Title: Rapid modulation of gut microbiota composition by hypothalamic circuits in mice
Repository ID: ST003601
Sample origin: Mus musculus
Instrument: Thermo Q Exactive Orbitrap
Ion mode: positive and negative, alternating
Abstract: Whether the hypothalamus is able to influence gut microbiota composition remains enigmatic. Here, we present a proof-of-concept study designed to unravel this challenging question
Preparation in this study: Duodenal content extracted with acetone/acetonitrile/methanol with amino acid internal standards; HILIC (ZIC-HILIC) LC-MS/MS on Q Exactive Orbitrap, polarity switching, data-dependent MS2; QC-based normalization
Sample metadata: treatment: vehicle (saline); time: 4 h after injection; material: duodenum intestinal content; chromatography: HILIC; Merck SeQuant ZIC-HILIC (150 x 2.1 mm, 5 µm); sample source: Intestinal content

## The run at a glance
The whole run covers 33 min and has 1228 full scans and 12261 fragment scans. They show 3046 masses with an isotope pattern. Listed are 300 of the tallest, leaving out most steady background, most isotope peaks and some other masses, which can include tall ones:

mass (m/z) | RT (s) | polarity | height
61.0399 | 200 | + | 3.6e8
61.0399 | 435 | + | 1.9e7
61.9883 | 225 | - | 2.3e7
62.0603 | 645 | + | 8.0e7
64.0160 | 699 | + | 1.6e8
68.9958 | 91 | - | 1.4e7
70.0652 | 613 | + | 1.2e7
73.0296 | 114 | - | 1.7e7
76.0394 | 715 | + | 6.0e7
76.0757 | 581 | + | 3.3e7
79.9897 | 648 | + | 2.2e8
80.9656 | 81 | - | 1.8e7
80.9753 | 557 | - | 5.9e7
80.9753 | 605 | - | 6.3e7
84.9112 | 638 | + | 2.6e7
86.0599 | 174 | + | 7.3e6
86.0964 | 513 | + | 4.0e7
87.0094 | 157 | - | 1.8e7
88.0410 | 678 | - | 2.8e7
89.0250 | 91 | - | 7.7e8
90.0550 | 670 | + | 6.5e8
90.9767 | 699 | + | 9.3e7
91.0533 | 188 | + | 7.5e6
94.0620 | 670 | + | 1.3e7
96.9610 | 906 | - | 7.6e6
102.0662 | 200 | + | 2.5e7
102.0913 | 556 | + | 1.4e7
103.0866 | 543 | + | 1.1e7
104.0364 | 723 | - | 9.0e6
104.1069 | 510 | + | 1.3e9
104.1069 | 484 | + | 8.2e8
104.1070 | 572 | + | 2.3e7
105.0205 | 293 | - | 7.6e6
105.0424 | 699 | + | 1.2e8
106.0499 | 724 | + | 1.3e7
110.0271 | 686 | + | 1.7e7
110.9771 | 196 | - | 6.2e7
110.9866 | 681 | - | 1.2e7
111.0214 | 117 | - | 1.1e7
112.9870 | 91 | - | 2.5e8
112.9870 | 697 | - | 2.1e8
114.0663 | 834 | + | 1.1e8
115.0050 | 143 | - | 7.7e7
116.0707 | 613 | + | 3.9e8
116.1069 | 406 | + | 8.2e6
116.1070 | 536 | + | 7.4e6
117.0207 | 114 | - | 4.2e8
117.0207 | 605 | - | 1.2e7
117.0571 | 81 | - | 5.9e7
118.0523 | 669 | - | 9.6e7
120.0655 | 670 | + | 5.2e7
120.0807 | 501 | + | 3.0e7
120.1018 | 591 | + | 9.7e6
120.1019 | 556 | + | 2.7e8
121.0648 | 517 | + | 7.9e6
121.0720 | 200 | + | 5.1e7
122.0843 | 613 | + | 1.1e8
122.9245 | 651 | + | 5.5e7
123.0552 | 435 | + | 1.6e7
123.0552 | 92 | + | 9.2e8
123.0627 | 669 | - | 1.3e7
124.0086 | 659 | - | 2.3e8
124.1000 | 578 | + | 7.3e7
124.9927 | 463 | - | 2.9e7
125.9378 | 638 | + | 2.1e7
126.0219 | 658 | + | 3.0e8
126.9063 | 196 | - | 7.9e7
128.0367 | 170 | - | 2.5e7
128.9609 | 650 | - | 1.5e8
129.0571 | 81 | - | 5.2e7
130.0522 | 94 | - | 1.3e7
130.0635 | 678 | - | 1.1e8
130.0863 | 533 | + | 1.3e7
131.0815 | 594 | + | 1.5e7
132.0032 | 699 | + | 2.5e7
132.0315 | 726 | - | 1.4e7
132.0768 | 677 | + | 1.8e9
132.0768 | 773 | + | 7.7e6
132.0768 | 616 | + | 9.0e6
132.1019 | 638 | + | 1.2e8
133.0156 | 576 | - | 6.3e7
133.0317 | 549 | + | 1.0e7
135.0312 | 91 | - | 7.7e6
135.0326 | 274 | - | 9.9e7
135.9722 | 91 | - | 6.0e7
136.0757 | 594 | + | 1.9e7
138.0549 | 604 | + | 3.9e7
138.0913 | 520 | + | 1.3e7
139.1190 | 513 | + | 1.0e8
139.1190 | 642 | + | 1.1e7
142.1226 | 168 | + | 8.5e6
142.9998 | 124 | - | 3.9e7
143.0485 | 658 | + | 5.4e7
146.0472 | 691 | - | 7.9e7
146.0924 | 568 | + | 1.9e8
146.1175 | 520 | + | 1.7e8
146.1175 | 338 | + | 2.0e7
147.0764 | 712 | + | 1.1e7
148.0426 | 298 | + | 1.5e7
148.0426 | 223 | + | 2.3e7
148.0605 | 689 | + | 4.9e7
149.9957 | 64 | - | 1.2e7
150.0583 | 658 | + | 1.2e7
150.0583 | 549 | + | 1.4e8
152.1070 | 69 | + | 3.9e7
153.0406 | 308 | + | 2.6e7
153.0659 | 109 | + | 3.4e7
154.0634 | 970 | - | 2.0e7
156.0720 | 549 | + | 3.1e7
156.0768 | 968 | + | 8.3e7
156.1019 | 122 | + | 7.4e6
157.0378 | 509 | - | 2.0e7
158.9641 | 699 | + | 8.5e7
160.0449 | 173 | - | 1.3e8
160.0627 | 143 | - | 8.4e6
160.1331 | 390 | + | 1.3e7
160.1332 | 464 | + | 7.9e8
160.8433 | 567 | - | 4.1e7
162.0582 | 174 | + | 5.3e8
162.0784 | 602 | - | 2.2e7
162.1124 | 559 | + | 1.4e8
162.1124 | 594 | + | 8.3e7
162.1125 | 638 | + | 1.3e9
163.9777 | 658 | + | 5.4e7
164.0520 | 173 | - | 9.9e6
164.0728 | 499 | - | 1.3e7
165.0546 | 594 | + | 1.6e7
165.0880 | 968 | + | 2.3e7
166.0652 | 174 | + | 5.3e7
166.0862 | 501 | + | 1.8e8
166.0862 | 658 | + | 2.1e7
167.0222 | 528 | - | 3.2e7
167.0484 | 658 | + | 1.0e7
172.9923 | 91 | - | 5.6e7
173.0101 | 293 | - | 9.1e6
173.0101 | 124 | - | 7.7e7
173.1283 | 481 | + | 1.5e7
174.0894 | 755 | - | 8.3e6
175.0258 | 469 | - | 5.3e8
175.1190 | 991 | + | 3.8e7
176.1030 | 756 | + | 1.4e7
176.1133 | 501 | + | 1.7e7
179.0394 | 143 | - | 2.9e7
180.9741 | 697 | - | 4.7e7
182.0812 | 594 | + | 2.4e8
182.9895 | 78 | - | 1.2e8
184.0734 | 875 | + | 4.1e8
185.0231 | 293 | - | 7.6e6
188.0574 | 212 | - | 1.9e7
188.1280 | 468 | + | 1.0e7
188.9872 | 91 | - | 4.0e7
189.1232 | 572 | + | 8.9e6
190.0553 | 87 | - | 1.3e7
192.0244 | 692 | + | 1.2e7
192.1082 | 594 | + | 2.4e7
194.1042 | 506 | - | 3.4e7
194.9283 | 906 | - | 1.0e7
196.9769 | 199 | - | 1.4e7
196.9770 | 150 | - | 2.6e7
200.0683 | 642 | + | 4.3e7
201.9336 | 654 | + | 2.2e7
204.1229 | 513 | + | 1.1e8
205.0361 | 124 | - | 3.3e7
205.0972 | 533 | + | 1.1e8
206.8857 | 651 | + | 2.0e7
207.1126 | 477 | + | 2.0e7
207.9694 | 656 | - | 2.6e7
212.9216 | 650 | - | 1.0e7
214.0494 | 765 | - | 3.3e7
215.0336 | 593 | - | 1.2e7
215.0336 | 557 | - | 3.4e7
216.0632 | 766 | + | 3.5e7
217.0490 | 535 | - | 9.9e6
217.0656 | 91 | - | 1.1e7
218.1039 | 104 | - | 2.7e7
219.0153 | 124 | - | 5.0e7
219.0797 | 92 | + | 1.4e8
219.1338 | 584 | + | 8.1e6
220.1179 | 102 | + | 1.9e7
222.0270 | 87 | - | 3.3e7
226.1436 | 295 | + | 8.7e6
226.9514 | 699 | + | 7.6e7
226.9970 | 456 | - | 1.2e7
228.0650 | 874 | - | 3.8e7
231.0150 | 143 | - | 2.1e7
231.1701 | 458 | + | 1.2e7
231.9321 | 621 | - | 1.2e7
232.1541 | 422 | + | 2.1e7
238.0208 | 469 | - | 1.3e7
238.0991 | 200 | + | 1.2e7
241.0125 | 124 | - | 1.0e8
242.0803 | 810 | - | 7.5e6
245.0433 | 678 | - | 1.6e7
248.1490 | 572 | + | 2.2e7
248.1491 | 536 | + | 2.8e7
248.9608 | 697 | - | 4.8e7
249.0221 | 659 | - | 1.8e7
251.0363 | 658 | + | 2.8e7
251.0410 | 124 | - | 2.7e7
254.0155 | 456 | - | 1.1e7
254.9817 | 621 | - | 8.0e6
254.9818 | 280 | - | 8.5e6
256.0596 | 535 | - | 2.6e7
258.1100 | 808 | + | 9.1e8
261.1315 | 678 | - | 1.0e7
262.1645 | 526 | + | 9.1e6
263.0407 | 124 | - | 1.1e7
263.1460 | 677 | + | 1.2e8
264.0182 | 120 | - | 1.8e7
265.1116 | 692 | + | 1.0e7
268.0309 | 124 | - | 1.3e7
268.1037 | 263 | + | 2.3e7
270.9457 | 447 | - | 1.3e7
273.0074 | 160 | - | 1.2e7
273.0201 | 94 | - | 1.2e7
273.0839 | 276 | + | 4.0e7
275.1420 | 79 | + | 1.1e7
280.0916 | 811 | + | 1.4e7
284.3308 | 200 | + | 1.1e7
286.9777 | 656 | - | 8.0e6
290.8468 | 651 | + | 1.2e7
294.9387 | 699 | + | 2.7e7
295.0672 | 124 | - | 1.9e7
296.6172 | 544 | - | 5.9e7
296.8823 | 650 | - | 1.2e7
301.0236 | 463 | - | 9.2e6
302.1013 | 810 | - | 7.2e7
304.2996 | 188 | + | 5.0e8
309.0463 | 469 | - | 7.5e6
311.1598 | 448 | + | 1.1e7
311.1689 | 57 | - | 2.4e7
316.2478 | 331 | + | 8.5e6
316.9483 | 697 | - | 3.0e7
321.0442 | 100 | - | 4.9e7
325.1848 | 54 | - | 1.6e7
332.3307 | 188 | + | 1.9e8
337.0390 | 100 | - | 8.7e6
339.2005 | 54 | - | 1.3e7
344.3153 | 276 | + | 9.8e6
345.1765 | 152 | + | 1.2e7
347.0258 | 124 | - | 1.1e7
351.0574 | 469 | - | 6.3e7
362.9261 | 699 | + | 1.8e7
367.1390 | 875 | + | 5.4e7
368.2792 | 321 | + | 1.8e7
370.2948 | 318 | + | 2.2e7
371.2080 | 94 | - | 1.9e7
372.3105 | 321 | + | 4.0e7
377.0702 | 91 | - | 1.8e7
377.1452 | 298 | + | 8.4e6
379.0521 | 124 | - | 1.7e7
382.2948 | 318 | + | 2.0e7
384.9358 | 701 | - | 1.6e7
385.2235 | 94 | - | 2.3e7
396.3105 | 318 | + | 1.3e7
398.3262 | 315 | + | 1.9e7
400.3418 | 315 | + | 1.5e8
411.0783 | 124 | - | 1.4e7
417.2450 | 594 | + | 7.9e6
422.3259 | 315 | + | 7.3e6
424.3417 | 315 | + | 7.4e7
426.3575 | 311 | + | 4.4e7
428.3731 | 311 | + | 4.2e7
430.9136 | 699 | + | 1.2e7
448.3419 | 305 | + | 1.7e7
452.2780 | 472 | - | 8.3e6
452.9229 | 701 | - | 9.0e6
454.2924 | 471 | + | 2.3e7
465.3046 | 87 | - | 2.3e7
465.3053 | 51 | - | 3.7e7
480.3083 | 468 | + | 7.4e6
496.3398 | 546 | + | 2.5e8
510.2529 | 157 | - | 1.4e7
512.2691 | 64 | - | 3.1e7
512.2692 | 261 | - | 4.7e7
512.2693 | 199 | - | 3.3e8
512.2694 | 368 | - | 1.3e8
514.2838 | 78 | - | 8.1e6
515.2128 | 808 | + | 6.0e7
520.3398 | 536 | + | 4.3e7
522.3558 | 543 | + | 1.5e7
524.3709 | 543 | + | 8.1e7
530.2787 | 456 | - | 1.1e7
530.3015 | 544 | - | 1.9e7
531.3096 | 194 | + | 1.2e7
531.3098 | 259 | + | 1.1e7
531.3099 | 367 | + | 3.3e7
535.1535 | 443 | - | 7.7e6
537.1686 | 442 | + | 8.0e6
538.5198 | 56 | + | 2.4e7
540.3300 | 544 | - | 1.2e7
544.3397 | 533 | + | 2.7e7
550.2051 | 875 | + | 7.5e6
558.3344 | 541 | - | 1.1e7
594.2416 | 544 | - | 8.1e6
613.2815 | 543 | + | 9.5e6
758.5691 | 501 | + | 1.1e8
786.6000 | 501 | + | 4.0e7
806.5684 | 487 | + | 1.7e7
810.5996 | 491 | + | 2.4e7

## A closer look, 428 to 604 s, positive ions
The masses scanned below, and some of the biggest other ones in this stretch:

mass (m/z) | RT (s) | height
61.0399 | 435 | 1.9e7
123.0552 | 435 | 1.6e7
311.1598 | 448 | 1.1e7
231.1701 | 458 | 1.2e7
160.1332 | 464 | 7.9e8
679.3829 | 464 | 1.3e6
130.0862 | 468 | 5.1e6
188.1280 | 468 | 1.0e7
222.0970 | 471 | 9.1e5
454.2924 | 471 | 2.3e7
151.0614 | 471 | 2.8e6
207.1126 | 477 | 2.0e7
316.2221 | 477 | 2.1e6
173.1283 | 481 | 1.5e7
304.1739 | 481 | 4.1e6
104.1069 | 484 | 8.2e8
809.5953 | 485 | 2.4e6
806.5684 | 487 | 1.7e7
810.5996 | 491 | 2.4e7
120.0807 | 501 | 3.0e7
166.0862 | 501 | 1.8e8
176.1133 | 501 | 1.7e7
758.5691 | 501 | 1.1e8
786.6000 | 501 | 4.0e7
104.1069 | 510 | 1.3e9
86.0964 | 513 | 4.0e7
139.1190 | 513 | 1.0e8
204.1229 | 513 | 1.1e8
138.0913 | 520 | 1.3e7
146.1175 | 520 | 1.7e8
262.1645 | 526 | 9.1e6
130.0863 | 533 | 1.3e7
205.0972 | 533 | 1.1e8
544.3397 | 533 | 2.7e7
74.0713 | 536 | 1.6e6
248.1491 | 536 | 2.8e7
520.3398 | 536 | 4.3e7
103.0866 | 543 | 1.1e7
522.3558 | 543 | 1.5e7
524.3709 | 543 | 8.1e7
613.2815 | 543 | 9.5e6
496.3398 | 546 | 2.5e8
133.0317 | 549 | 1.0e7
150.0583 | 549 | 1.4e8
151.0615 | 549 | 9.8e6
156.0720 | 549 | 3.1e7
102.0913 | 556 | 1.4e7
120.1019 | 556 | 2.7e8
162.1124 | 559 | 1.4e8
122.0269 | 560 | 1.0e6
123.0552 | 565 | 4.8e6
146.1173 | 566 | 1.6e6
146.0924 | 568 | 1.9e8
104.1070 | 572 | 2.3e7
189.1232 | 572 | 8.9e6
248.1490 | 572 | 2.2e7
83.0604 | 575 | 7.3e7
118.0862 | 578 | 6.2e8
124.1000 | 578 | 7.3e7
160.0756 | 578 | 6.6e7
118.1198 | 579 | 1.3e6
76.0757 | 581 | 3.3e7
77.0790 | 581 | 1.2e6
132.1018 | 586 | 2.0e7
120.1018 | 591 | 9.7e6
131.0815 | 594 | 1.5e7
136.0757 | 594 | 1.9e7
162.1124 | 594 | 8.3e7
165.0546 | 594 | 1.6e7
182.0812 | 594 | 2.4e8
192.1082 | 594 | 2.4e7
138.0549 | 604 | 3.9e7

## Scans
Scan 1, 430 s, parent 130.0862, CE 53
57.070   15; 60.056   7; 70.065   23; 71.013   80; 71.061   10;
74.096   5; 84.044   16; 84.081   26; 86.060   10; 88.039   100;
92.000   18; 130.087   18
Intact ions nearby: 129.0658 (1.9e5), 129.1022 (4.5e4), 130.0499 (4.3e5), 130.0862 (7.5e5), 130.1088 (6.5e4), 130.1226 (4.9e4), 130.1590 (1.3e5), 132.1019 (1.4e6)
C6H12NO2+; most likely C6H11NO2 as [M+H]+. No structure assigned.
Peak assignments:
  130.087 C6H12NO2+ (precursor)
  88.039 C3H6NO2+
  86.060 C4H8NO+
  84.081 C5H10N+
  84.044 C4H6NO+
  74.096 C4H12N+
  71.013 C3H3O2+
  70.065 C4H8N+
  57.070 C4H9+
Ranked candidates for C6H11NO2 [M+H]+:
  CC(C)NC(=O)C=CO (in silico): 0.09
  3-propoxyprop-2-enamide, CCCOC=CC(N)=O: 0.03
  3-hydroxy-N-propylprop-2-enamide, CCCNC(=O)C=CO: 0.03
  something else: 0.85

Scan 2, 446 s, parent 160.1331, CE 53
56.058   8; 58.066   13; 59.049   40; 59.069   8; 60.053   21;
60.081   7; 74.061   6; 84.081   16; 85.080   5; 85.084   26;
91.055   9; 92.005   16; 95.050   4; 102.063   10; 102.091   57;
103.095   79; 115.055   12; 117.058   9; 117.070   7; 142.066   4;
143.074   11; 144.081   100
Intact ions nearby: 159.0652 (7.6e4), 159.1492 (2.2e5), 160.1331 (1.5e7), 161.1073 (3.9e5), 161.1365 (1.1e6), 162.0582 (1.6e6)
Ion formula probably C8H18NO2+. Some main peaks are unassigned, so the spectrum may be mixed.

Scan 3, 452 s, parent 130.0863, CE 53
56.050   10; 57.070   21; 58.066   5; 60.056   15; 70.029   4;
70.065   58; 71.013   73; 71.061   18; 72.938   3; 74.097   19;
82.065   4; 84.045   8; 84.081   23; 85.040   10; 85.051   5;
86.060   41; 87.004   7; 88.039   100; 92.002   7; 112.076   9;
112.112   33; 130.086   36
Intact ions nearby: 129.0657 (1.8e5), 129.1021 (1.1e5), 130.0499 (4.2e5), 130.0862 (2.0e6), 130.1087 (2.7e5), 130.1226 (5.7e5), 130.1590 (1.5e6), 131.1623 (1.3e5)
C6H12NO2+; most likely C6H11NO2 as [M+H]+. No structure assigned. The spectrum may be mixed.
Peak assignments:
  130.086 C6H12NO2+ (precursor)
  112.076 C6H10NO+
  88.039 C3H6NO2+
  86.060 C4H8NO+
  84.081 C5H10N+
  84.045 C4H6NO+
  74.097 C4H12N+
  71.013 C3H3O2+
  70.065 C4H8N+
  58.066 C3H8N+
  57.070 C4H9+
  56.050 C3H6N+
Ranked candidates for C6H11NO2 [M+H]+:
  2-imino-4-methylpentanoic acid, CC(C)CC(=N)C(=O)O: 0.04
  3-oxo-N-propan-2-ylpropanamide, CC(C)NC(=O)CC=O: 0.04
  3-(propylamino)prop-2-enoic acid, CCCNC=CC(=O)O: 0.04
  something else: 0.88

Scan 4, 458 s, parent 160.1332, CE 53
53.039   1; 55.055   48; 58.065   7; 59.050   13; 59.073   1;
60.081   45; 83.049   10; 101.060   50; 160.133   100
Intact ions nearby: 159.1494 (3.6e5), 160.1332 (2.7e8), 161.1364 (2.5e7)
Composition C8H18NO2+; not identified further.
Peak assignments:
  160.133 C8H18NO2+ (precursor)
  101.060 C5H9O2+
  83.049 C5H7O+
  60.081 C3H10N+
  59.050 C3H7O+
  58.065 C3H8N+
  55.055 C4H7+

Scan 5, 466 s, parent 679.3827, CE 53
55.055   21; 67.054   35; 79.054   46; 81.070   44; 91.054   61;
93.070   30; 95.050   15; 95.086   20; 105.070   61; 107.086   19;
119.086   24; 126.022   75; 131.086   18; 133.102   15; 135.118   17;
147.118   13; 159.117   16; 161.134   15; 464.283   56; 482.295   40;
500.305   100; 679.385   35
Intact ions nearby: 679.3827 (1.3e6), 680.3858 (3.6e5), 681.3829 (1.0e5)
C32H59N2O11S+; most likely C32H55NO11S as [M+NH4]+. No structure assigned.
Peak assignments:
  679.385 C32H59N2O11S+ (precursor)
  500.305 C26H46NO6S+
  482.295 C26H44NO5S+
  161.134 C12H17+
  159.117 C12H15+
  147.118 C11H15+
  135.118 C10H15+
  133.102 C10H13+
  131.086 C10H11+
  126.022 C2H8NO3S+
  119.086 C9H11+
  107.086 C8H11+
  105.070 C8H9+
  95.086 C7H11+
  95.050 C6H7O+
  93.070 C7H9+
  91.054 C7H7+
  81.070 C6H9+
  79.054 C6H7+
  67.054 C5H7+
  55.055 C4H7+
Ranked candidates for C32H55NO11S [M+NH4]+:
  CC(CCC(=O)NCCS(=O)(=O)O)C1CCC2C3C(O)CC4CC(OC5OC(CO)C(O)C(O)C5O)CCC4(C)C3CCC12C (in silico): 0.09
  CC(CCC(=O)NCCS(=O)(=O)O)C1CCC2C3C(OC4OC(CO)C(O)C(O)C4O)CC4CC(O)CCC4(C)C3CCC12C (in silico): 0.03
  something else: 0.88

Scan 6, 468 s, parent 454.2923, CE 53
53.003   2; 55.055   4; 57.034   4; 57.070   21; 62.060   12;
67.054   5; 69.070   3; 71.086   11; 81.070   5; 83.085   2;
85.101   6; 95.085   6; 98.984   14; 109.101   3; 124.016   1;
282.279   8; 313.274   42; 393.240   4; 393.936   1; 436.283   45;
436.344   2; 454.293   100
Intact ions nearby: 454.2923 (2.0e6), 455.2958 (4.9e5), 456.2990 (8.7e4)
LPE 16:0, C21H44NO7P, [M+H]+; lysophosphatidylethanolamine by its class-specific fragments.
Peak assignments:
  454.293 C21H45NO7P+ (precursor)
  436.283 C21H43NO6P+
  393.240 C19H38O6P+
  313.274 C19H37O3+
  282.279 C18H36NO+
  109.101 C8H13+
  98.984 H4O4P+
  95.085 C7H11+
  85.101 C6H13+
  83.085 C6H11+
  81.070 C6H9+
  71.086 C5H11+
  69.070 C5H9+
  67.054 C5H7+
  62.060 C2H8NO+
  57.070 C4H9+
  57.034 C3H5O+
  55.055 C4H7+
  53.003 C3HO+

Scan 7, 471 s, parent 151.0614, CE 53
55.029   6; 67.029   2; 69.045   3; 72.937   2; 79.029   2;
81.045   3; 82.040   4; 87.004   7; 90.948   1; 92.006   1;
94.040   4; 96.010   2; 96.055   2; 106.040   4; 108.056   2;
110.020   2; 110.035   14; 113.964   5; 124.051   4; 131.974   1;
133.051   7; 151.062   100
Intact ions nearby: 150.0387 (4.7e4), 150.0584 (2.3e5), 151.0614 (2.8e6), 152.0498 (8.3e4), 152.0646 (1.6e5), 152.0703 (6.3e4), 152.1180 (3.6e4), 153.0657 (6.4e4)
Composition C6H7N4O+; not identified further.
Peak assignments:
  151.062 C6H7N4O+ (precursor)
  133.051 C6H5N4+
  124.051 C5H6N3O+
  110.035 C4H4N3O+
  108.056 C5H6N3+
  106.040 C5H4N3+
  96.055 C4H6N3+
  94.040 C4H4N3+
  82.040 C3H4N3+
  81.045 C4H5N2+
  79.029 C4H3N2+
  69.045 C3H5N2+
  67.029 C3H3N2+
  55.029 C2H3N2+

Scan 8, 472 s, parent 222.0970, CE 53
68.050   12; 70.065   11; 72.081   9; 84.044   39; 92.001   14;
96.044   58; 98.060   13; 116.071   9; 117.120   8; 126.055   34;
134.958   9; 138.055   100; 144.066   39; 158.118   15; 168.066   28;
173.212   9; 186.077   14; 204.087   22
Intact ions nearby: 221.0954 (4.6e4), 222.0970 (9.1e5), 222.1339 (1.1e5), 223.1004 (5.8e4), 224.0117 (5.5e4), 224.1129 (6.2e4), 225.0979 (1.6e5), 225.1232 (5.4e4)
Likely N-acetylglucosamine, CC(=O)NC1C(O)OC(CO)C(O)C1O or a close isomer (C8H15NO6, [M+H]+).
Peak assignments:
  204.087 C8H14NO5+
  186.077 C8H12NO4+
  168.066 C8H10NO3+
  144.066 C6H10NO3+
  138.055 C7H8NO2+
  126.055 C6H8NO2+
  116.071 C5H10NO2+
  98.060 C5H8NO+
  96.044 C5H6NO+
  84.044 C4H6NO+
  72.081 C4H10N+
  70.065 C4H8N+
  68.050 C4H6N+
Ranked candidates for C8H15NO6 [M+H]+:
  N-acetylglucosamine, CC(=O)NC1C(O)OC(CO)C(O)C1O: 0.22
  N-Acetyl-D-Mannosamine, CC(=O)NC(C=O)C(O)C(O)C(O)CO: 0.12
  CC(=O)NC1(O)CC(O)OC(CO)C1O: 0.05
  something else: 0.61

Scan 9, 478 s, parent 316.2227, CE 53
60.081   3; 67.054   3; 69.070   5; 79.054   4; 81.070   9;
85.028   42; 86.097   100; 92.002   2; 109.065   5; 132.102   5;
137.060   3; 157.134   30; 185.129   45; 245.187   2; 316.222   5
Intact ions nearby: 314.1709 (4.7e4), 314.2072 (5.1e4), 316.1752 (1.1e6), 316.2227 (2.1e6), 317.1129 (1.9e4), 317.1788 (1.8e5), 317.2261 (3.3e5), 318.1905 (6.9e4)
C15H30N3O4+; most likely C15H29N3O4 as [M+H]+. No structure assigned.
Peak assignments:
  316.222 C15H30N3O4+ (precursor)
  185.129 C9H17N2O2+
  157.134 C8H17N2O+
  132.102 C6H14NO2+
  109.065 C7H9O+
  86.097 C5H12N+
  85.028 C4H5O2+
  81.070 C6H9+
  69.070 C5H9+

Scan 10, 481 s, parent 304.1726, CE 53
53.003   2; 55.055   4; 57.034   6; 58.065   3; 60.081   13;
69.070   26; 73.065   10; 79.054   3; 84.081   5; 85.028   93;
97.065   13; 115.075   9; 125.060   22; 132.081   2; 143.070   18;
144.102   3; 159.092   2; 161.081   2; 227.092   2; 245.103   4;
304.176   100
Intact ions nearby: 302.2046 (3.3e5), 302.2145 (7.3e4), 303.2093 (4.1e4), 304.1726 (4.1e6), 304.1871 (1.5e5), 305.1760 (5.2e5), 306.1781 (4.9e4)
Small ions: 97.065 C6H9O+, 85.028 C4H5O2+, 73.065 C4H9O+, 69.070 C5H9+, 60.081 C3H10N+, 57.034 C3H5O+.

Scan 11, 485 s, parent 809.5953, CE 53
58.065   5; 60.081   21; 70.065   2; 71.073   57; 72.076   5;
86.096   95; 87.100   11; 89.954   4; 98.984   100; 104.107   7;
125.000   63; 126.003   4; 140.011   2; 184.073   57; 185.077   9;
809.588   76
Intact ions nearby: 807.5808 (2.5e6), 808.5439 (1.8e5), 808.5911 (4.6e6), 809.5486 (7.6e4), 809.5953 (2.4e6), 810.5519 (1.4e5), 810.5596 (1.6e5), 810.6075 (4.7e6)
Small ions: 104.107 C5H14NO+, 86.096 C5H12N+, 60.081 C3H10N+, 58.065 C3H8N+.

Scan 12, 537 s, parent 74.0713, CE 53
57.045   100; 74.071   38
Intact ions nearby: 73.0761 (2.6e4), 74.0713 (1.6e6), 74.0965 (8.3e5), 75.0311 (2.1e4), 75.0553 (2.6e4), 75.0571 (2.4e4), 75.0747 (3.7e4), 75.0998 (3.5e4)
C2H8N3+; most likely C2H7N3 as [M+H]+. No structure assigned.
Peak assignments:
  74.071 C2H8N3+ (precursor)
  57.045 C2H5N2+

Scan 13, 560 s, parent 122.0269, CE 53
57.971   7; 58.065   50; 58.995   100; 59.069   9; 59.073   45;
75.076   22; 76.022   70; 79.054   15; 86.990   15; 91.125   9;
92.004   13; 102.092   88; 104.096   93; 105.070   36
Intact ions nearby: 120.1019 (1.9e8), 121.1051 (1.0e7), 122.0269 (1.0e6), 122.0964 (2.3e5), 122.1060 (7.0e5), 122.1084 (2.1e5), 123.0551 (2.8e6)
Likely Cysteine, NC(CS)C(=O)O (C3H7NO2S, [M+H]+). The spectrum may be mixed.

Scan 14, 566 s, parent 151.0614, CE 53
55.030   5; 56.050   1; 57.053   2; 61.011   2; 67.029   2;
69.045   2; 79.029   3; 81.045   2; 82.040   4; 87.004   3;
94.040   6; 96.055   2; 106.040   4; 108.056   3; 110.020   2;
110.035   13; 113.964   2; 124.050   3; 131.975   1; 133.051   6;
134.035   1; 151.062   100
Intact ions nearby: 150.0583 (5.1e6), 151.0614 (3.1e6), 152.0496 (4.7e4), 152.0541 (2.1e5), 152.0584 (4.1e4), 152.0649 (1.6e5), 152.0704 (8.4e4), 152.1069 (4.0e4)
Composition C6H7N4O+; not identified further. Likely class: Imidazopyrimidines.
Peak assignments:
  151.062 C6H7N4O+ (precursor)
  134.035 C6H4N3O+
  133.051 C6H5N4+
  124.050 C5H6N3O+
  110.035 C4H4N3O+
  108.056 C5H6N3+
  106.040 C5H4N3+
  96.055 C4H6N3+
  94.040 C4H4N3+
  82.040 C3H4N3+
  81.045 C4H5N2+
  79.029 C4H3N2+
  69.045 C3H5N2+
  67.029 C3H3N2+
  56.050 C3H6N+
  55.030 C2H3N2+

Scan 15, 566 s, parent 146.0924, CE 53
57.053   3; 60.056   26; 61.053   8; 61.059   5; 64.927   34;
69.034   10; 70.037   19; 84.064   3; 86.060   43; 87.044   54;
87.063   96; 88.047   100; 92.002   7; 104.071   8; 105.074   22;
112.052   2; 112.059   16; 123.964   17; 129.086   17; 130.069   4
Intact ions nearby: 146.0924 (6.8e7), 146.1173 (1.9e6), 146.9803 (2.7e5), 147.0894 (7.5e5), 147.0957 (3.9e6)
C5H12N3O2+; most likely C5H11N3O2 as [M+H]+. No structure assigned. Some main peaks are unassigned, so the spectrum may be mixed.

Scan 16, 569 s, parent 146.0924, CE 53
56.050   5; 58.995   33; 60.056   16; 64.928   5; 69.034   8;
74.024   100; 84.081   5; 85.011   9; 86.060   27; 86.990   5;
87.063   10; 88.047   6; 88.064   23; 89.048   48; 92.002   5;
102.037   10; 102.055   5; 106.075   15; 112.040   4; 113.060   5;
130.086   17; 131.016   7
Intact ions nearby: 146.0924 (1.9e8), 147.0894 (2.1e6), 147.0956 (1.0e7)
C5H12N3O2+; most likely C5H11N3O2 as [M+H]+. No structure assigned.
Peak assignments:
  102.055 C4H8NO2+
  86.060 C4H8NO+
  74.024 C2H4NO2+
  69.034 C4H5O+
  56.050 C3H6N+
Ranked candidates for C5H11N3O2 [M+H]+:
  4-guanidinobutanoic acid, NC(N)=NCCCC(=O)O: 0.18
  something else: 0.82

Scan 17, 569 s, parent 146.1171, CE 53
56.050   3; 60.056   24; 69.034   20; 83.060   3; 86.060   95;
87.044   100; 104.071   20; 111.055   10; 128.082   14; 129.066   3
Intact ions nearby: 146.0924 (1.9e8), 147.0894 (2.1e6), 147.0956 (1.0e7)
Composition C7H16NO2+; not identified further.
Peak assignments:
  104.071 C4H10NO2+
  87.044 C4H7O2+
  86.060 C4H8NO+
  69.034 C4H5O+

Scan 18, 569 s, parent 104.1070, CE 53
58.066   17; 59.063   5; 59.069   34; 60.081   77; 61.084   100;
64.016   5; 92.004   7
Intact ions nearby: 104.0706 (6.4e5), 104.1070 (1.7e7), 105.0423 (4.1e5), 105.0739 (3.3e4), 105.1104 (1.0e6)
Choline, C[N+](C)(C)CCO; C5H14NO, [M]+. No standard was run. Some main peaks are unassigned, so the spectrum may be mixed.

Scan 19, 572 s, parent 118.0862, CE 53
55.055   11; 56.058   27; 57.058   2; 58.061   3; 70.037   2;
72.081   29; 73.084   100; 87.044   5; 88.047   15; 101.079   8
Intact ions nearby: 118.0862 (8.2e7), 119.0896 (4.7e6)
Composition C5H12NO2+; not identified further. Some main peaks are unassigned, so the spectrum may be mixed.

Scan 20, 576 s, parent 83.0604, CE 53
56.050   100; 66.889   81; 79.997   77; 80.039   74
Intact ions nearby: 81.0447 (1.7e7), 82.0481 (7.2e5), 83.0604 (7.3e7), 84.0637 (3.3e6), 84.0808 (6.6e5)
C4H7N2+; most likely C4H6N2 as [M+H]+. No structure assigned. Some main peaks are unassigned, so the spectrum may be mixed.

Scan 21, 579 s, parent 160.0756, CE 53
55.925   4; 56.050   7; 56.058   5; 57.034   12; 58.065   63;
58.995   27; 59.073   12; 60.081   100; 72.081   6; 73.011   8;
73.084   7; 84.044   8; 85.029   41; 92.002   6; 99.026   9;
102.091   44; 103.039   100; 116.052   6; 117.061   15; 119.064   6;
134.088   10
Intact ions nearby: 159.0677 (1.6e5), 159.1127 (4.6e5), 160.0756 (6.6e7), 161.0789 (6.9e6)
Composition C10H10NO+; not identified further. A better scan would help confirm this. Some main peaks are unassigned, so the spectrum may be mixed.

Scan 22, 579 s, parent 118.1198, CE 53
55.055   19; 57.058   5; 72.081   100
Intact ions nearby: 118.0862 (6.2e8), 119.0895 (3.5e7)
Small ions: 72.081 C4H10N+. The spectrum may be mixed.

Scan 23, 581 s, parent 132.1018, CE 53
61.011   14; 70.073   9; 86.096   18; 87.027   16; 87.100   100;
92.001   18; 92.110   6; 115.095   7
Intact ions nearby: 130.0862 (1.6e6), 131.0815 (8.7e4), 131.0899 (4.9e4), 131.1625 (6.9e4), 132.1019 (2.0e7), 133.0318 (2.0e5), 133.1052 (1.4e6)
Composition C6H14NO2+; not identified further. May be an in-source fragment. Some main peaks are unassigned, so the spectrum may be mixed.

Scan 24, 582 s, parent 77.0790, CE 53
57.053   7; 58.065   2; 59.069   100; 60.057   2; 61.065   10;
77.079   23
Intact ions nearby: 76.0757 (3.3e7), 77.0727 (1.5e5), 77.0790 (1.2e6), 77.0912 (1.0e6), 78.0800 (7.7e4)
Composition C3H10NO+; not identified further. What was isolated is the M+1 isotope of that ion. The spectrum may be mixed.

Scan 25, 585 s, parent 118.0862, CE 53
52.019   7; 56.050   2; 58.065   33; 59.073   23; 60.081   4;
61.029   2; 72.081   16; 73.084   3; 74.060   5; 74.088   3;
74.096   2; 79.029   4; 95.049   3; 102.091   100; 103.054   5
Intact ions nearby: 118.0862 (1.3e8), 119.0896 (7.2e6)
Composition C5H12NO2+; not identified further.

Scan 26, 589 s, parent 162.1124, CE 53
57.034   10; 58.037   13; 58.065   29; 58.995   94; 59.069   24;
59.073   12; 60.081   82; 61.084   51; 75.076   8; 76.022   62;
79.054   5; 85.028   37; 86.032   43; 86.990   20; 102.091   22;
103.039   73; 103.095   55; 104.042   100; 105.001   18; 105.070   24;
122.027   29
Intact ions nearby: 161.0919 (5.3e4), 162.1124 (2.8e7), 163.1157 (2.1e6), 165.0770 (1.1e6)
Composition C7H16NO3+; not identified further. Some main peaks are unassigned, so the spectrum may be mixed.

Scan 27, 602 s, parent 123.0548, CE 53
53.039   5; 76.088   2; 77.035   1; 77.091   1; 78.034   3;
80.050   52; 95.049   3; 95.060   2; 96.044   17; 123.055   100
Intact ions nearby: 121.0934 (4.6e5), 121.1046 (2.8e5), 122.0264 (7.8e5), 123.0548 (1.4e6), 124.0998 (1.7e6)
Likely Nicotinamide, NC(=O)c1cccnc1 (C6H6N2O, [M+H]+).
Peak assignments:
  123.055 C6H7N2O+ (precursor)
  96.044 C5H6NO+
  80.050 C5H6N+
  78.034 C5H4N+
  53.039 C4H5+
Ranked candidates for C6H6N2O [M+H]+:
  Nicotinamide, NC(=O)c1cccnc1: 0.88
  Isonicotinamide, NC(=O)c1ccncc1: 0.04
  something else: 0.08

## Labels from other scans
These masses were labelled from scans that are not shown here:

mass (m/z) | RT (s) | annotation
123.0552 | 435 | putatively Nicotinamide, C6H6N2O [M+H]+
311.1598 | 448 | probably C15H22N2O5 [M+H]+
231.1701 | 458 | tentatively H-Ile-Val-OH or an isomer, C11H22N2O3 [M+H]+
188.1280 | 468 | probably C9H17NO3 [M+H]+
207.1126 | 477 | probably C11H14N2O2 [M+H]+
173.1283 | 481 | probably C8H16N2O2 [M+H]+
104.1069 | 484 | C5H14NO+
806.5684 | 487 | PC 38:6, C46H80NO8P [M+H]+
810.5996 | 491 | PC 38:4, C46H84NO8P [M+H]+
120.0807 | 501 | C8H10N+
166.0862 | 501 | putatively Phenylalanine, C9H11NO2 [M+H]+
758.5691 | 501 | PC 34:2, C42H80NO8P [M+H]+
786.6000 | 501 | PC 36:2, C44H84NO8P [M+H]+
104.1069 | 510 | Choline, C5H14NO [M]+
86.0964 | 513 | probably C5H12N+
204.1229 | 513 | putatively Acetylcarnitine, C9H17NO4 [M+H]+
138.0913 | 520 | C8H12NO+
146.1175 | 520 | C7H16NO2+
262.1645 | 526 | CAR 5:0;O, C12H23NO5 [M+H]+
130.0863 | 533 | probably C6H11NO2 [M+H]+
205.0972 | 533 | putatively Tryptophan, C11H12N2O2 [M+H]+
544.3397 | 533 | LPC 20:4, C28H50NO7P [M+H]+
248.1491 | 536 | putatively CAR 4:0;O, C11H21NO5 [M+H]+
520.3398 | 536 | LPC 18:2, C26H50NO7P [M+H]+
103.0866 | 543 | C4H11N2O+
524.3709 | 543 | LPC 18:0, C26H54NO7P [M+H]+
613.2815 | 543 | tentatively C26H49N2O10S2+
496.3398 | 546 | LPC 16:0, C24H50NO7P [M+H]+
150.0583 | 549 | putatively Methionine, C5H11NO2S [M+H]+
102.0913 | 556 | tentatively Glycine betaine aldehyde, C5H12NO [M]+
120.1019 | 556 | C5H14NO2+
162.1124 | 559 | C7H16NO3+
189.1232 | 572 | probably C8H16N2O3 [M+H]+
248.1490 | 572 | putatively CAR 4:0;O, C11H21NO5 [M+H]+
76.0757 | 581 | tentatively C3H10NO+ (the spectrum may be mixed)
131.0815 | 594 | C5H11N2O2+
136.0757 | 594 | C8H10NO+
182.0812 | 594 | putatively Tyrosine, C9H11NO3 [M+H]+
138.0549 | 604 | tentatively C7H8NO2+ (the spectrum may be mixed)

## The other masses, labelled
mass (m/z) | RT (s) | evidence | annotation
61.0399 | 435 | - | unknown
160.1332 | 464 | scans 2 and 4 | tentatively C8H18NO2+ (the spectrum may be mixed)
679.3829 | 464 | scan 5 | probably C32H55NO11S [M+NH4]+
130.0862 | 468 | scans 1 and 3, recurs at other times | probably C6H11NO2 [M+H]+ (perhaps background, or a peak's tail)
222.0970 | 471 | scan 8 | likely N-acetylglucosamine or an isomer, C8H15NO6 [M+H]+
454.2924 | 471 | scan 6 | LPE 16:0, C21H44NO7P [M+H]+
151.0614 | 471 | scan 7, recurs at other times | C6H7N4O+ (perhaps background, or a peak's tail)
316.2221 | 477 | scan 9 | probably C15H29N3O4 [M+H]+
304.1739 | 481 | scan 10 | unknown
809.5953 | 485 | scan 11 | unknown
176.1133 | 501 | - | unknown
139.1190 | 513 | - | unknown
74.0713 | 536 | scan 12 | probably C2H7N3 [M+H]+
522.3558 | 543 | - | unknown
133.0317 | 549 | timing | probably [M+H-NH3]+ of the molecule that gives 150.0583 (putatively Methionine)
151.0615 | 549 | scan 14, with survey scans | probably an isotope peak of 150.0583, and not the ion that its scan alone suggests
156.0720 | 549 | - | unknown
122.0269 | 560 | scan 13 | likely Cysteine, C3H7NO2S [M+H]+ (the spectrum may be mixed)
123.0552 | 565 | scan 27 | likely Nicotinamide, C6H6N2O [M+H]+
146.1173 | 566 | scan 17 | C7H16NO2+
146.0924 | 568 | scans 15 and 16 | probably C5H11N3O2 [M+H]+ (the spectrum may be mixed)
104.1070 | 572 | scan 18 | likely Choline, C5H14NO [M]+ (the spectrum may be mixed)
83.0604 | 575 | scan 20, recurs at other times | probably C4H6N2 [M+H]+ (the spectrum may be mixed) (perhaps background, or a peak's tail)
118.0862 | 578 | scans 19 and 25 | probably C5H12NO2+ (the spectrum may be mixed)
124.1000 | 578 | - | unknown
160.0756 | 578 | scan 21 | probably C10H10NO+ (the spectrum may be mixed)
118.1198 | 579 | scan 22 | unknown
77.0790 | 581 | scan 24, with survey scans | probably an isotope peak of 76.0757
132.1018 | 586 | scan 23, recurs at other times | probably C6H14NO2+ (the spectrum may be mixed) (perhaps background, or a peak's tail)
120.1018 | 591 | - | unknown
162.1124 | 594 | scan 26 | probably C7H16NO3+ (the spectrum may be mixed)
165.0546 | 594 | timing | probably [M+H-NH3]+ of the molecule that gives 182.0812 (putatively Tyrosine)
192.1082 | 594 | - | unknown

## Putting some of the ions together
- At 549 s, 2 masses probably come from one molecule, putatively Methionine (C5H11NO2S): 150.0583 [M+H]+ and 133.0317 [M+H-NH3]+.
- At 594 s, 2 masses probably come from one molecule, putatively Tyrosine (C9H11NO3): 182.0812 [M+H]+ and 165.0546 [M+H-NH3]+.